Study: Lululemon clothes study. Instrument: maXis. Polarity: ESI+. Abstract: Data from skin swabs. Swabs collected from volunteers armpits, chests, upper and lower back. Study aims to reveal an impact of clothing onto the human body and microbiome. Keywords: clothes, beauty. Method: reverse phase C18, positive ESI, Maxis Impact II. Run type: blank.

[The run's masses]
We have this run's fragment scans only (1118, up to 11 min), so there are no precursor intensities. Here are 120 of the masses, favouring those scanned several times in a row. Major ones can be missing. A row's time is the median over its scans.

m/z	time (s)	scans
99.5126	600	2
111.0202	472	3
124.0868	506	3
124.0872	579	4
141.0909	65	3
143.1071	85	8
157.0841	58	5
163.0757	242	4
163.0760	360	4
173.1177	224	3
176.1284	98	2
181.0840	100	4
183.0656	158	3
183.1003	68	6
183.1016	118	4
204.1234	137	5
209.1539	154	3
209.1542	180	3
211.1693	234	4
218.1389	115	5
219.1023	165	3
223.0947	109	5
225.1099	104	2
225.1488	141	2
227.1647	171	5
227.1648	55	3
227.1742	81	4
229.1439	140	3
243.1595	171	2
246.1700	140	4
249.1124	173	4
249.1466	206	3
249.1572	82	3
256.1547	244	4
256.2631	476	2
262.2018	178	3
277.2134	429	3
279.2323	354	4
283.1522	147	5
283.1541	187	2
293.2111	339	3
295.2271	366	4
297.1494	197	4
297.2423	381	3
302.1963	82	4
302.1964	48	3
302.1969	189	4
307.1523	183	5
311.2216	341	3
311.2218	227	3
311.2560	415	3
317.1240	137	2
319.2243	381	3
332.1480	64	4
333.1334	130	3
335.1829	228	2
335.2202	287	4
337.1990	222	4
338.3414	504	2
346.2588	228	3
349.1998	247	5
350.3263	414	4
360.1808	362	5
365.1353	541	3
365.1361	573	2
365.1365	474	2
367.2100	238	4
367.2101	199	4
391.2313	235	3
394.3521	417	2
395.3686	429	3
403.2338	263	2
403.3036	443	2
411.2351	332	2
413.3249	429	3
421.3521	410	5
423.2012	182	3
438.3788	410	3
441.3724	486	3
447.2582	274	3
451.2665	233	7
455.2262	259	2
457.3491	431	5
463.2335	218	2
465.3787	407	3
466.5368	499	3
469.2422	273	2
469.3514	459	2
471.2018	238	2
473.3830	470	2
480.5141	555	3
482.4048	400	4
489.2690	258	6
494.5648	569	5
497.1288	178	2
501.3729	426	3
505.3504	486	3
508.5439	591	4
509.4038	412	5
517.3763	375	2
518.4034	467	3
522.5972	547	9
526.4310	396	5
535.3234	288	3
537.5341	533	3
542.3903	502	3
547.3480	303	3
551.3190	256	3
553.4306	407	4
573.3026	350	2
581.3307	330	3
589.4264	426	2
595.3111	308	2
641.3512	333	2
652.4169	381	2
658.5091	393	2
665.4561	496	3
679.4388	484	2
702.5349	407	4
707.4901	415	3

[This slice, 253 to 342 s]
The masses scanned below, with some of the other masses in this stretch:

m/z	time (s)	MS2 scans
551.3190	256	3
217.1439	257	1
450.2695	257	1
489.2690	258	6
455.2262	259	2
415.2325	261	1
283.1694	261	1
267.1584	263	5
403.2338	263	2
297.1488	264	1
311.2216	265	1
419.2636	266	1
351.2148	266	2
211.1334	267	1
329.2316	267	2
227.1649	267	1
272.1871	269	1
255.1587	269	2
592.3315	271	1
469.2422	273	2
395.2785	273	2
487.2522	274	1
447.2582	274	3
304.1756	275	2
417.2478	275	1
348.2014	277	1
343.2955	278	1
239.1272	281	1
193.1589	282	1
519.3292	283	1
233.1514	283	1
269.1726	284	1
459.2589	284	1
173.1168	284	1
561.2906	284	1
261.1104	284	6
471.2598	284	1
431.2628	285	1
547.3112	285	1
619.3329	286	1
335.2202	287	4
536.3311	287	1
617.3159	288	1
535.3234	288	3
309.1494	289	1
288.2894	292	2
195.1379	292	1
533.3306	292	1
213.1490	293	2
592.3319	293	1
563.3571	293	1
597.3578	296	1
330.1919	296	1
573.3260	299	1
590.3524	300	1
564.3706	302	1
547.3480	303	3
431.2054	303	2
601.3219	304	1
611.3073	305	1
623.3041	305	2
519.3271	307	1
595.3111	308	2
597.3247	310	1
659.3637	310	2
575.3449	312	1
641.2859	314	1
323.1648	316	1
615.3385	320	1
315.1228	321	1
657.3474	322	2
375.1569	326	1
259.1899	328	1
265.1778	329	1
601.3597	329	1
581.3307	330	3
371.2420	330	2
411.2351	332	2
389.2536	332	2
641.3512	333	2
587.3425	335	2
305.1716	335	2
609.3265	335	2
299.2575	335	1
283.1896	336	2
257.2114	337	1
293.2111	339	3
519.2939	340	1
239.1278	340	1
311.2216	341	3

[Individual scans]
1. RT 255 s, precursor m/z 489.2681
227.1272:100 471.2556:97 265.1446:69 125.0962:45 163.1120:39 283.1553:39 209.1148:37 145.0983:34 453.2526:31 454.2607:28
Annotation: Precursor loses H2O to 471.2556. Tentative formulas, best first: C25H37N4O6+ 0.09.

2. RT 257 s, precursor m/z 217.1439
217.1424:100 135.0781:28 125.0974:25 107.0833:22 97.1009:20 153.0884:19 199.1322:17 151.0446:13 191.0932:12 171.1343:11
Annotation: Precursor loses H2O to 199.1322. The ion is C11H21O4+. This scan alone may not settle the call.

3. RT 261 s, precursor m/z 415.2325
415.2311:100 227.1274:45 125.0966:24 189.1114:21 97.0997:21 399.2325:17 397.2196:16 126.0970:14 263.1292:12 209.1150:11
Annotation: Precursor loses H2O to 397.2196. The ion is C21H35O8+. This ion alone may not settle the call.

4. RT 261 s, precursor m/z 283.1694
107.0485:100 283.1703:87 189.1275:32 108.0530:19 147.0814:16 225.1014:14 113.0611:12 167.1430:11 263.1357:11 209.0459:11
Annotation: Fragments: 189.1275 C13H17O+, 147.0814 C10H11O+, 107.0485 C7H7O+. Ion formula probably C19H23O2+. (p = 0.59)

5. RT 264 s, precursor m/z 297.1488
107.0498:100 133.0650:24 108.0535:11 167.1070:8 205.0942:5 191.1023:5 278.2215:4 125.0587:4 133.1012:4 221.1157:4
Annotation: Peaks explained: 221.1157 C13H17O3+, 167.1070 C10H15O2+, 133.1012 C10H13+, 133.0650 C9H9O+, 125.0587 C7H9O2+, 107.0498 C7H7O+. Likely formula C19H20O3 ([M+H]+, ion C19H21O3+). (p = 0.82)

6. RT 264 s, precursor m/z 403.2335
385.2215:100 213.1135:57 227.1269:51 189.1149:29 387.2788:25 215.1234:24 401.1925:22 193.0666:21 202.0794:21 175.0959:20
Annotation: Precursor loses H2O to 385.2215. Tentative formulas, best first: C21H31N4O4+ 0.19.

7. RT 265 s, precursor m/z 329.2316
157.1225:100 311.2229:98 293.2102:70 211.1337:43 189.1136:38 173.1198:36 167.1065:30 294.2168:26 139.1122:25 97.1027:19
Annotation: Ion formula probably C18H33O5+. (p = 0.80)

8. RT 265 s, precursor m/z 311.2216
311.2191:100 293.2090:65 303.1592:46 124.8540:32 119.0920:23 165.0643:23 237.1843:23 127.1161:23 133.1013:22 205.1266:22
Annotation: Precursor loses H2O to 293.2090. Ion formula probably C18H31O4+. This scan alone may not settle the call. Some main peaks are unassigned, so the spectrum may be mixed.

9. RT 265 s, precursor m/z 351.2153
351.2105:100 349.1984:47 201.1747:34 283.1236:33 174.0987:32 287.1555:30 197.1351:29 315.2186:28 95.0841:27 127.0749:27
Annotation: Ion formula probably C18H32NaO5+. This ion alone may not settle the call.

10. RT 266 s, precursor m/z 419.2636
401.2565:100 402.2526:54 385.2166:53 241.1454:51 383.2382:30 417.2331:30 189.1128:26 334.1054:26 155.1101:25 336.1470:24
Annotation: Precursor loses H2O to 401.2565.

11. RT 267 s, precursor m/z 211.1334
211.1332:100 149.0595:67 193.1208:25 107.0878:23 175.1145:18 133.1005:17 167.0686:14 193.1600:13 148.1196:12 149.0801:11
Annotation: Peaks explained: 193.1208 C12H17O2+, 167.0686 C9H11O3+, 149.0595 C9H9O2+, 133.1005 C10H13+. The ion is C12H19O3+.

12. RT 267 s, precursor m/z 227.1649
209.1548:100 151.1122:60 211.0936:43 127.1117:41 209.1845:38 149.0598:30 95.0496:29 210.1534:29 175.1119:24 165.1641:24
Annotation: Precursor loses H2O to 209.1548. Assigned ions: 209.1548 C13H21O2+, 151.1122 C10H15O+, 127.1117 C8H15O+, 95.0496 C6H7O+. Ion formula probably C13H23O3+.

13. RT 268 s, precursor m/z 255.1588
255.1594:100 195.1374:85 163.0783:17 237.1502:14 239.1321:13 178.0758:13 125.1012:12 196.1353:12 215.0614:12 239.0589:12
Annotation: Precursor loses H2O to 237.1502, C2H4O2 to 195.1374. Ion formula probably C14H23O4+.

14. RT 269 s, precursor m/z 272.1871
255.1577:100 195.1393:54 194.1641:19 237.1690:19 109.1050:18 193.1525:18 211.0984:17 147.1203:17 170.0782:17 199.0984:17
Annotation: Ion formula probably C14H26NO4+. This scan alone may not settle the call. (p = 0.80)

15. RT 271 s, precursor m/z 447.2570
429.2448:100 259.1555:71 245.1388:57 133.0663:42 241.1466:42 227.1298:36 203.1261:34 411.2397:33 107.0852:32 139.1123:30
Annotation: Precursor loses H2O to 429.2448, 2 H2O to 411.2397. Ion formula probably C22H39O9+.

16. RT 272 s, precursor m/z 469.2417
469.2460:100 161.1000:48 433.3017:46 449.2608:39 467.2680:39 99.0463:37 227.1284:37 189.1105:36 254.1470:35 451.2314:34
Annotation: Precursor loses H2O to 451.2314. Ion formula probably C22H38NaO9+. This ion alone may not settle the call. (p = 0.78)

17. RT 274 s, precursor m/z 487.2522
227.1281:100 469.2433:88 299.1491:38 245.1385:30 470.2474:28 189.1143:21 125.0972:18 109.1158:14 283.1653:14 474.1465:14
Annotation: Precursor loses H2O to 469.2433.

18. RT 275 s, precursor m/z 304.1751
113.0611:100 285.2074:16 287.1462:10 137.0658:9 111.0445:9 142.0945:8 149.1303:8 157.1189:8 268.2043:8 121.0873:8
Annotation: Assigned product ions: 287.1462 C14H23O6+, 121.0873 C5H13O3+, 113.0611 C6H9O2+, 111.0445 C6H7O2+. Ion formula probably C14H26NO6+. (p = 0.56)

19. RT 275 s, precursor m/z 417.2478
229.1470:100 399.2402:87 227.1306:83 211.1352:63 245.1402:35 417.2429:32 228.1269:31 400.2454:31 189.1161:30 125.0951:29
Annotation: Precursor loses H2O to 399.2402. Ion formula probably C21H37O8+. This scan alone may not settle the call. Some main peaks are unassigned, so the spectrum may be mixed.

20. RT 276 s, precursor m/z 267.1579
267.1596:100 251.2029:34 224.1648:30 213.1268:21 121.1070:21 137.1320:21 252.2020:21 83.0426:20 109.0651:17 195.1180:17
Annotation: Precursor loses 3 H2O to 213.1268. Fragment formulas: 213.1268 C15H17O+, 137.1320 C10H17+, 109.0651 C7H9O+. Ion formula probably C15H23O4+. Some main peaks are unassigned, so the spectrum may be mixed.

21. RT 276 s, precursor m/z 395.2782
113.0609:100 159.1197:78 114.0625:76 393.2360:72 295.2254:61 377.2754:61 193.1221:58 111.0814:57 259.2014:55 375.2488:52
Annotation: Ion formula probably C23H39O5+. This scan alone may not settle the call. Some main peaks are unassigned, so the spectrum may be mixed.

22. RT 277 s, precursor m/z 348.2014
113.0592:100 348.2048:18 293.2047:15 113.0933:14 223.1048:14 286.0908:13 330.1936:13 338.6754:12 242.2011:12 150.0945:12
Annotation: Precursor loses H2O to 330.1936. Assigned ions: 330.1936 C16H28NO6+, 113.0592 C6H9O2+. Ion formula probably C16H30NO7+.

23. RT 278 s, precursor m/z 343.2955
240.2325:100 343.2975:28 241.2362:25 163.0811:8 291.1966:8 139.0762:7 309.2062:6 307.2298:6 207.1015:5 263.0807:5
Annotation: Fragment formulas: 240.2325 C15H30NO+, 139.0762 C8H11O2+. Ion formula probably C19H39N2O3+. (p = 0.90) Likely class: Carboxylic acids and derivatives.

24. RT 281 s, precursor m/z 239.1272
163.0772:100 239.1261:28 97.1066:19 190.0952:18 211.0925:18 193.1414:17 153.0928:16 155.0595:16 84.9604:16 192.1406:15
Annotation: Ion formula probably C13H19O4+. This scan alone may not settle the call. Some main peaks are unassigned, so the spectrum may be mixed.

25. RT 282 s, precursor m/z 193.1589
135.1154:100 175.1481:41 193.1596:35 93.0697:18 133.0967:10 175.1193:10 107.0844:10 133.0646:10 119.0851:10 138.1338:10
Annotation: Precursor loses H2O to 175.1481. The ion is C13H21O+. This scan alone may not settle the call. (p = 0.97).
Ranked candidates for C13H20O [M+H]+: 0.21 Ionone, CC(=O)C=CC1C(C)=CCCC1(C)C | 0.16 beta-ionone, CC(=O)C=CC1=C(C)CCCC1(C)C | 0.07 pseudoionone, CC(=O)C=CC=C(C)CCC=C(C)C | 0.56 something else

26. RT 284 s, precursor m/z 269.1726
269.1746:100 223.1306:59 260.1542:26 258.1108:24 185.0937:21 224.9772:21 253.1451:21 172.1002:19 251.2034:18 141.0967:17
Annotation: Precursor loses C2H6O to 223.1306.

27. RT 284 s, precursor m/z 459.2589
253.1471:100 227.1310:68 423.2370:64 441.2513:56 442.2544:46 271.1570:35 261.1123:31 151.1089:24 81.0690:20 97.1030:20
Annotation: Precursor loses H2O to 441.2513, 2 H2O to 423.2370. Fragments with one fitting formula: 97.1030 C7H13+. Tentative formulas, best first: C24H35N4O5+ 0.35.

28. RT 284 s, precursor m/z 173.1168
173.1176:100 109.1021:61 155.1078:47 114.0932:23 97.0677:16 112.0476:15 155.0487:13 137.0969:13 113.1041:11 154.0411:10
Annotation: Precursor loses H2O to 155.1078, 2 H2O to 137.0969, CH2O2 + H2O to 109.1021. Likely formula C9H16O3 ([M+H]+, ion C9H17O3+). (p = 0.88).
Ranked candidates for C9H16O3 [M+H]+: 0.11 5-[(2S)-1-hydroxypropan-2-yl]-3,4-dimethyloxolan-2-one, CC(CO)C1OC(=O)C(C)C1C | 0.06 3-ethyl-4-(2-hydroxybutyl)oxetan-2-one, CCC(O)CC1OC(=O)C1CC | 0.05 5-hydroxy-3-pentyloxolan-2-one, CCCCCC1CC(O)OC1=O | 0.04 CC(O)C1OC2(C)CCCC1O2 | 0.74 something else

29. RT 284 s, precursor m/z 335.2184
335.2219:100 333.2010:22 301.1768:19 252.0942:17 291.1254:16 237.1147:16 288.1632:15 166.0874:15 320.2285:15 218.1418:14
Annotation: Ion formula probably C20H31O4+. This scan alone may not settle the call. Some main peaks are unassigned, so the spectrum may be mixed.

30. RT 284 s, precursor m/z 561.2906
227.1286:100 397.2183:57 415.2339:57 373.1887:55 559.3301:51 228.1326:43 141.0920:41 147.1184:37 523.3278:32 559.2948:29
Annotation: Precursor loses C6H10O4 to 415.2339.

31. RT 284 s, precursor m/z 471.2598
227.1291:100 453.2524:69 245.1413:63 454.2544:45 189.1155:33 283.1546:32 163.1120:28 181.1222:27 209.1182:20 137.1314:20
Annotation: Precursor loses H2O to 453.2524.

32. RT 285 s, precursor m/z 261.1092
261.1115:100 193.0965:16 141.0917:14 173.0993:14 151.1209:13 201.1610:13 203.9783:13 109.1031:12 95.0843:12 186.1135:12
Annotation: Ion formula probably C13H18NaO4+. This ion alone may not settle the call.

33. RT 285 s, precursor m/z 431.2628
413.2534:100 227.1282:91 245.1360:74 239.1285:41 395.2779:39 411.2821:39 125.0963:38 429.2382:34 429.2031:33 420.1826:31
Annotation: Precursor loses H2O to 413.2534. Tentative formulas, best first: C23H35N4O4+ 0.09.

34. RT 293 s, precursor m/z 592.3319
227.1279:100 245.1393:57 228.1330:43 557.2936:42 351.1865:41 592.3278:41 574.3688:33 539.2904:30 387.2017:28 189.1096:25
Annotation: The ion is C28H50NO12+. This ion alone may not settle the call. (p = 0.92)

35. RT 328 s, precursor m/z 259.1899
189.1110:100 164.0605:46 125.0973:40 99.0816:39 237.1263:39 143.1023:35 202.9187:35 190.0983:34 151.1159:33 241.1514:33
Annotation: No confident match or formula.

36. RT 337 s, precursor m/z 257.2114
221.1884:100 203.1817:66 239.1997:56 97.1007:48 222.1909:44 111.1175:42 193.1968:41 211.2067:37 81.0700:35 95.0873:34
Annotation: Assigned product ions: 239.1997 C15H27O2+, 221.1884 C15H25O+, 203.1817 C15H23+, 97.1007 C7H13+. The ion is C15H29O3+. (p = 0.94)

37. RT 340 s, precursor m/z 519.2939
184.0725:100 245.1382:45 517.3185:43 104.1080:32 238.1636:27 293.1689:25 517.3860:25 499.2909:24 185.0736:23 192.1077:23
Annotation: Precursor loses HF to 499.2909. Fragments with one fitting formula: 104.1080 C5H14NO+. Commonly read as 104.1080 (choline), though other structures fit.

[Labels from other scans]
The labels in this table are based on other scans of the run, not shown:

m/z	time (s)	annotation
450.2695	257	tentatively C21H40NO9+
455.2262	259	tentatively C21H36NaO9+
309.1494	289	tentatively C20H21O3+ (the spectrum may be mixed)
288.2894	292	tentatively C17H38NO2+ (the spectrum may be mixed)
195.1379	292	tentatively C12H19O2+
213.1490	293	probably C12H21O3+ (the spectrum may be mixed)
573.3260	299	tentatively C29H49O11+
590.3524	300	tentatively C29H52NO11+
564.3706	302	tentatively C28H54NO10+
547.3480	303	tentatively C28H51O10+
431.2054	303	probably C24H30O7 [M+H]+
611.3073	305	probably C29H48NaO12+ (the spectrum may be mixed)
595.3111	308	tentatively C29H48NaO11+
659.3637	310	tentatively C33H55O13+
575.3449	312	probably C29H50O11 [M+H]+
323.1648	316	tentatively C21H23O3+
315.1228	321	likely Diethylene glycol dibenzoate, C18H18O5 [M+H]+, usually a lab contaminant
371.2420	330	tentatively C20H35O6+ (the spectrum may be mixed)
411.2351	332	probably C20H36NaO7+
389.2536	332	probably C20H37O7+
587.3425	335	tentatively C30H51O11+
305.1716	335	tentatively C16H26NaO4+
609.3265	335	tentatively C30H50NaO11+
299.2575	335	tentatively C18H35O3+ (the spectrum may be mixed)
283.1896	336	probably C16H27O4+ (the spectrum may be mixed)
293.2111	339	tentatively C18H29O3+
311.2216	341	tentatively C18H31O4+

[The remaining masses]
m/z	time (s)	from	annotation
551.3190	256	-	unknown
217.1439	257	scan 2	probably C11H21O4+
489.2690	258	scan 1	unknown
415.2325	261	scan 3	probably C21H35O8+
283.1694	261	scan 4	tentatively C19H23O2+
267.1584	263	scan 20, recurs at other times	tentatively C15H23O4+ (the spectrum may be mixed) (perhaps background, or a peak's tail)
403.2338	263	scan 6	unknown
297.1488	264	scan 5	probably C19H20O3 [M+H]+
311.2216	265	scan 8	tentatively C18H31O4+ (the spectrum may be mixed)
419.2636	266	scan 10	unknown
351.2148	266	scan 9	tentatively C18H32NaO5+
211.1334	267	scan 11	probably C12H19O3+
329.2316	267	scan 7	tentatively C18H33O5+
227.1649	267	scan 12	tentatively C13H23O3+
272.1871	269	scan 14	tentatively C14H26NO4+
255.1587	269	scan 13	tentatively C14H23O4+
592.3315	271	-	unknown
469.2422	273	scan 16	tentatively C22H38NaO9+
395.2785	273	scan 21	tentatively C23H39O5+ (the spectrum may be mixed)
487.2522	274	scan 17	unknown
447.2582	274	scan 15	tentatively C22H39O9+
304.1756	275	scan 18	tentatively C14H26NO6+
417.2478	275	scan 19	tentatively C21H37O8+ (the spectrum may be mixed)
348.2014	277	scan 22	tentatively C16H30NO7+
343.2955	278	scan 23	tentatively C19H39N2O3+
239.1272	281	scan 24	tentatively C13H19O4+ (the spectrum may be mixed)
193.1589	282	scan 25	probably C13H21O+
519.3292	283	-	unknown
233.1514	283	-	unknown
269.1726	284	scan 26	unknown
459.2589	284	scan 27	unknown
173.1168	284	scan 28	probably C9H16O3 [M+H]+
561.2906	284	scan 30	unknown
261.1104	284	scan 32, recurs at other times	tentatively C13H18NaO4+ (perhaps background, or a peak's tail)
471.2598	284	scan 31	unknown
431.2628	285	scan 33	unknown
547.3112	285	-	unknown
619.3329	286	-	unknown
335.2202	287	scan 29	tentatively C20H31O4+ (the spectrum may be mixed)
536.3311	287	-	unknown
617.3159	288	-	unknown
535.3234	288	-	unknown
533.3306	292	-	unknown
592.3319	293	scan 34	probably C28H50NO12+
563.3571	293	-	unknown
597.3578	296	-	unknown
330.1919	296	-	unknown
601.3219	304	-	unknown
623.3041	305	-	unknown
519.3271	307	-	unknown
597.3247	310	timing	probably [M+Na]+ of the molecule that gives 575.3449 (C29H50O11)
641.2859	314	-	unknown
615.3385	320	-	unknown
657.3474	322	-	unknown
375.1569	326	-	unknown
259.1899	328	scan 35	unknown
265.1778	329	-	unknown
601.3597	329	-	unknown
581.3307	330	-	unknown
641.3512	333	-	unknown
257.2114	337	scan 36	C15H29O3+
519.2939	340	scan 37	unknown
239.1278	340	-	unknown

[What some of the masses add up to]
- At 312 s, 2 masses probably come from one molecule, C29H50O11: 575.3449 [M+H]+ and 597.3247 [M+Na]+.